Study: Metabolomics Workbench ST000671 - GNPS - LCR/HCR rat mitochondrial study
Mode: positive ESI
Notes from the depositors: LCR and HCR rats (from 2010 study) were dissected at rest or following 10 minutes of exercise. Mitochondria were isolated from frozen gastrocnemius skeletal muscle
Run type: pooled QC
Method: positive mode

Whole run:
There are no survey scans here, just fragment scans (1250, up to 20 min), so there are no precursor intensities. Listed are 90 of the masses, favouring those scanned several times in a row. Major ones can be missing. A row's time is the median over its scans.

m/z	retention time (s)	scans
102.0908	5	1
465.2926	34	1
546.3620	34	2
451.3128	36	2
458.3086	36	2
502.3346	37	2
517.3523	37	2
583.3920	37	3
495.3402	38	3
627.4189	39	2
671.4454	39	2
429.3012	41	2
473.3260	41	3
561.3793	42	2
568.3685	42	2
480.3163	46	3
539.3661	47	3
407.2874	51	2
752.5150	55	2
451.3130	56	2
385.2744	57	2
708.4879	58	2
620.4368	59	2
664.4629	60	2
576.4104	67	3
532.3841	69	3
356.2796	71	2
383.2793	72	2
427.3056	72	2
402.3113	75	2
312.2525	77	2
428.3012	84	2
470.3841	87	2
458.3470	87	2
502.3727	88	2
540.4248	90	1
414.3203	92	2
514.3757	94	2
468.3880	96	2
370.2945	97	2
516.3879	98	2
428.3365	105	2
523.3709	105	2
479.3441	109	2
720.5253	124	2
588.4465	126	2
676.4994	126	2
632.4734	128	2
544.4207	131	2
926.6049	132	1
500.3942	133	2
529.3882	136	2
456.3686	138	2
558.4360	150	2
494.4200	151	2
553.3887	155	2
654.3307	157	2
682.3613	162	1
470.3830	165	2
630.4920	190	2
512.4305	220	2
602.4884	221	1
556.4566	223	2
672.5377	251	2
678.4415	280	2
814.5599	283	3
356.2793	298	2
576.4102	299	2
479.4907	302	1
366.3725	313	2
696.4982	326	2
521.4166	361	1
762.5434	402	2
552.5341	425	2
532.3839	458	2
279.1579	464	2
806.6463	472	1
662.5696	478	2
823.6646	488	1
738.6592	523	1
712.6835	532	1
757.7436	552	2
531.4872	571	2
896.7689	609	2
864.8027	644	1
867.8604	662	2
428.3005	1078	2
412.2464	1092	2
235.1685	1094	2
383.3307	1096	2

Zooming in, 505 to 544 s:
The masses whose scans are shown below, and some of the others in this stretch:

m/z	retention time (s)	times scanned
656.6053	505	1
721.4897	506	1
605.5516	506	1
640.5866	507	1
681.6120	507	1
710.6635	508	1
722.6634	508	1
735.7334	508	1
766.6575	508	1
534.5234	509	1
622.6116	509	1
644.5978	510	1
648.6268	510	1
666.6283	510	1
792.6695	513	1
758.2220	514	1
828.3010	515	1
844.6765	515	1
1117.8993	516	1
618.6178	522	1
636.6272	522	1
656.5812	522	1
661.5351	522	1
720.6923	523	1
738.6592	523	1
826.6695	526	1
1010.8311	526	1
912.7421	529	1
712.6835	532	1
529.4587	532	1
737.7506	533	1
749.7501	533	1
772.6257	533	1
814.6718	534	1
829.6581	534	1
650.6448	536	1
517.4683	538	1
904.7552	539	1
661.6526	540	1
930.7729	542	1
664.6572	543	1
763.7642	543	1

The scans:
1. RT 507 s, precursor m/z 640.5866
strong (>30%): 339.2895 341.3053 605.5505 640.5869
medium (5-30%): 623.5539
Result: Fragments are those of a diacylglycerol. Mass fits DG 18:0_18:1, C39H74O5, as [M+NH4]+. Double-bond positions are not determined.
Assigned peaks:
m/z 339.2895 C21H39O3+
m/z 341.3053 C21H41O3+
m/z 605.5505 C39H73O4+ loss of H2O + NH3
m/z 640.5869 C39H78NO5+ (precursor)

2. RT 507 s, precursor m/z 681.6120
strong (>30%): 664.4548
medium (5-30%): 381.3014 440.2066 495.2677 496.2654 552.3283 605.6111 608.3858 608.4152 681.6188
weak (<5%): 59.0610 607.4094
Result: Composition C41H81N2O5+; not identified further. This ion alone may not settle the call. Much of the strong signal is not assigned to this ion.

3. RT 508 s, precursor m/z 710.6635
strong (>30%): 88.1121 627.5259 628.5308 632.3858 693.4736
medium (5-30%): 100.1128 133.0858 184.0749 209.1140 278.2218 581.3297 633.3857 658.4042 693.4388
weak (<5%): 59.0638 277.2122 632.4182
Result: Small ions: 100.1128 C6H14N+, 88.1121 C5H14N+.

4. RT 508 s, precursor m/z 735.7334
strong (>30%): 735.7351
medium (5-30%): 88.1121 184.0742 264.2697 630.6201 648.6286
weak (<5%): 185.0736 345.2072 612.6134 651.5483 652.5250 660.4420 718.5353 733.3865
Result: Ranked ion formulas (unconfirmed): C47H95N2O3+ 0.28. Small ions: 88.1121 C5H14N+.

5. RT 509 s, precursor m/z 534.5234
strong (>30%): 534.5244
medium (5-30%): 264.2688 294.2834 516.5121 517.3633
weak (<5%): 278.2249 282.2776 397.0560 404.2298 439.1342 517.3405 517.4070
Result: Fragments are those of a ceramide. Mass fits Cer 18:1;O2/17:0, C35H69NO3, as [M+H-H2O]+.
Assigned peaks:
m/z 264.2688 C18H34N+
m/z 516.5121 C35H66NO+ loss of H2O
m/z 534.5244 C35H68NO2+ (precursor)

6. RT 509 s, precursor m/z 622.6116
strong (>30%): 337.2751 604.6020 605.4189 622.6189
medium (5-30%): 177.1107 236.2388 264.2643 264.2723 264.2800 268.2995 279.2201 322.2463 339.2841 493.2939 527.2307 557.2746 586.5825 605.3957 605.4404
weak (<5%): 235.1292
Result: Probably Cer 40:1;O2, C40H79NO3, as [M+H]+. Confidence 0.73.
Assigned peaks:
m/z 236.2388 C16H30N+
m/z 268.2995 C18H38N+
m/z 337.2751 C21H37O3+
m/z 604.6020 C40H78NO2+ loss of H2O
m/z 622.6189 C40H80NO3+ (precursor)

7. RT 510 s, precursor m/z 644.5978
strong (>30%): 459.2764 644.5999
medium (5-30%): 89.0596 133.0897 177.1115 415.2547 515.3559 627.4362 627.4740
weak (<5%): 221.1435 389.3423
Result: Comes out with scan 6, and the two masses fit one molecule, C40H79NO3, as [M+H]+ there and [M+Na]+ here. So this ion is probably C40H79NNaO3+.

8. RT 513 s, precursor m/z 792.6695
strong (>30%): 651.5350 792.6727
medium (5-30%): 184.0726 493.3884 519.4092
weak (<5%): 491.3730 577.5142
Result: Ion formula probably C48H90NO7+.

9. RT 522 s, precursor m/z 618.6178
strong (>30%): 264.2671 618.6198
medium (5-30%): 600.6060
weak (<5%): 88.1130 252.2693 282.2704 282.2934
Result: Ion formula probably C41H80NO2+.

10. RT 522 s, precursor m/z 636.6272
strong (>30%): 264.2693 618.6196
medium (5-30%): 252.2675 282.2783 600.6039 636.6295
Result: The fragments point to ceramide: Cer 18:1;O2/23:0, C41H81NO3, [M+H]+.
Assigned peaks:
m/z 252.2675 C17H34N+
m/z 264.2693 C18H34N+
m/z 282.2783 C18H36NO+
m/z 618.6196 C41H80NO2+ loss of H2O
m/z 636.6295 C41H82NO3+ (precursor)

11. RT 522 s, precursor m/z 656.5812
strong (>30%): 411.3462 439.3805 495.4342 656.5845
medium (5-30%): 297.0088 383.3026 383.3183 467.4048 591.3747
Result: triacylglycerol; TG 36:0; C39H74O6; [M+NH4]+.
Assigned peaks:
m/z 383.3183 C23H43O4+
m/z 411.3462 C25H47O4+
m/z 439.3805 C27H51O4+
m/z 656.5845 C39H78NO6+ (precursor)

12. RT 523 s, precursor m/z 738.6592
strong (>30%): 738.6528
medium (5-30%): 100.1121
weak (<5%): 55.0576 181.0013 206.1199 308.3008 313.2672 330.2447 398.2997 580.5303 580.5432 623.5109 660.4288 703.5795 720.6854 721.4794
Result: Ranked ion formulas (unconfirmed): C45H88NO6+ 0.41. Small ions: 100.1121 C6H14N+.

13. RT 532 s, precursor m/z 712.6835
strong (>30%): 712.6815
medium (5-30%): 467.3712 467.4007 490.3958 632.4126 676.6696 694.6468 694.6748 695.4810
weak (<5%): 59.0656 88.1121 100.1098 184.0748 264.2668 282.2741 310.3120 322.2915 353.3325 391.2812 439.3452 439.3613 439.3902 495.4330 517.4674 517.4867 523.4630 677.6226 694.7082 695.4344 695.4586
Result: Ion formula probably C44H90NO5+. A better scan would help confirm this.

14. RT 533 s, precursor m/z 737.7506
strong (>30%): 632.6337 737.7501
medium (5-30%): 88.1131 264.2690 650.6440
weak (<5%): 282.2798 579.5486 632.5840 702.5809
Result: Ranked ion formulas (unconfirmed): C47H97N2O3+ 0.41. Small ions: 88.1131 C5H14N+.

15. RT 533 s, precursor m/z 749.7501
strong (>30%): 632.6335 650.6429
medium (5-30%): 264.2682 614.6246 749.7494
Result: [M+NH4]+ of Cer 48:2;O2, C48H93NO3. Confidence 0.91.
Assigned peaks:
m/z 264.2682 C18H34N+
m/z 632.6335 C42H82NO2+
m/z 650.6429 C42H84NO3+ loss of C6H13N
m/z 749.7494 C48H97N2O3+ (precursor)

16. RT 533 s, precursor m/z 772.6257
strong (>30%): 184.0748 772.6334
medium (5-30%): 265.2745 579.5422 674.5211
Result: A weak lead: PC O-36:2, C44H86NO7P, [M+H]+. A better scan would help confirm this. Confidence 0.55.
Assigned peaks:
m/z 184.0748 C12H10NO+

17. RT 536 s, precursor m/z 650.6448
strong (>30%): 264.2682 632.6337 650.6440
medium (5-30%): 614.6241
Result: [M+H]+ of Cer 18:1;O2/24:0, C42H83NO3 (rule-based lipid annotation).
Assigned peaks:
m/z 264.2682 C18H34N+
m/z 614.6241 C42H80NO+ loss of 2 H2O
m/z 632.6337 C42H82NO2+ loss of H2O
m/z 650.6440 C42H84NO3+ (precursor)

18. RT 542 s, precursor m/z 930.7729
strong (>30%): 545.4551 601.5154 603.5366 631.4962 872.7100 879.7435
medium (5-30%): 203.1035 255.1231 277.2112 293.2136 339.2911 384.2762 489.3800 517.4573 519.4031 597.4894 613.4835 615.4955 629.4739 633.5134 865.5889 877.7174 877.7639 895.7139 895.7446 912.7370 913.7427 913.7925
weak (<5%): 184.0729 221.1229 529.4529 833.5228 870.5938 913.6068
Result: Ion C57H104NO8+, likely [M+NH4]+ of C57H100O8; structure open. Confidence 0.75.
Assigned peaks:
m/z 255.1231 C13H19O5+
m/z 293.2136 C21H27N+•
m/z 339.2911 C21H39O3+
m/z 384.2762 C21H38NO5+
m/z 489.3800 C27H53O7+
m/z 519.4031 C32H55O5+
m/z 545.4551 C35H61O4+
m/z 597.4894 C39H65O4+
m/z 603.5366 C39H71O4+
m/z 613.4835 C39H65O5+
m/z 615.4955 C39H67O5+
m/z 631.4962 C39H67O6+
m/z 633.5134 C39H69O6+
m/z 872.7100 C54H96O8+•
m/z 895.7446 C57H99O7+ loss of H2O + NH3
m/z 912.7370 C57H100O8+•

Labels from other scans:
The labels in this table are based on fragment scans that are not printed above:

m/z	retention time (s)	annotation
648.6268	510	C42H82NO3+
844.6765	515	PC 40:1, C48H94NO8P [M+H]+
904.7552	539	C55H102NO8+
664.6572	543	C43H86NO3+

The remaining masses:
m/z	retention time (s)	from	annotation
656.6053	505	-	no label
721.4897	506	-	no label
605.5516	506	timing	probably [M+H-H2O]+ of the molecule that gives 640.5866 (DG 18:0_18:1)
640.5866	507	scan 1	DG 18:0_18:1, C39H74O5 [M+NH4]+
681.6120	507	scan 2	probably C41H81N2O5+ (the spectrum may be mixed)
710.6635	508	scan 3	no label
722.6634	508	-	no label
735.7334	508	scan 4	no label
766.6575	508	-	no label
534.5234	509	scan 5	Cer 18:1;O2/17:0, C35H69NO3 [M+H-H2O]+
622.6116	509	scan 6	likely Cer 40:1;O2, C40H79NO3 [M+H]+
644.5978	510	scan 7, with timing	probably [M+Na]+ of the molecule that gives 622.6116 (likely Cer 40:1;O2)
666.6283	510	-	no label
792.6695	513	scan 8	tentatively C48H90NO7+
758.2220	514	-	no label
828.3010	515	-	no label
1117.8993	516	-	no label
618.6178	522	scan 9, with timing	probably [M+H-H2O]+ of the molecule that gives 636.6272 (Cer 18:1;O2/23:0)
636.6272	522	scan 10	Cer 18:1;O2/23:0, C41H81NO3 [M+H]+
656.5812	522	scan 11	TG 36:0, C39H74O6 [M+NH4]+
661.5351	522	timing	probably [M+Na]+ of the molecule that gives 656.5812 (TG 36:0)
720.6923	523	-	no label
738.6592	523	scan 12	no label
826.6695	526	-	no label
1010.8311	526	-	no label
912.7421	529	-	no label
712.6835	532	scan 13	tentatively C44H90NO5+
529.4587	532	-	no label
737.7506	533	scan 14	no label
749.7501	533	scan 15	Cer 48:2;O2, C48H93NO3 [M+NH4]+
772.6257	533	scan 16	tentatively PC O-36:2, C44H86NO7P [M+H]+
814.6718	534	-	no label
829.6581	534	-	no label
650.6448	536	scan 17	Cer 18:1;O2/24:0, C42H83NO3 [M+H]+
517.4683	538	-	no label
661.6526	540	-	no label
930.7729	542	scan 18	probably C57H100O8 [M+NH4]+
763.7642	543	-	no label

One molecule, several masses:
- At 507 s, 2 masses probably come from one molecule, DG 18:0_18:1 (C39H74O5): 640.5866 [M+NH4]+ and 605.5516 [M+H-H2O]+.
- At 509 s, 2 masses probably come from one molecule, likely Cer 40:1;O2 (C40H79NO3): 622.6116 [M+H]+ and 644.5978 [M+Na]+.
- At 522 s, 2 masses probably come from one molecule, Cer 18:1;O2/23:0 (C41H81NO3): 636.6272 [M+H]+ and 618.6178 [M+H-H2O]+.
- At 522 s, 2 masses probably come from one molecule, TG 36:0 (C39H74O6): 656.5812 [M+NH4]+ and 661.5351 [M+Na]+.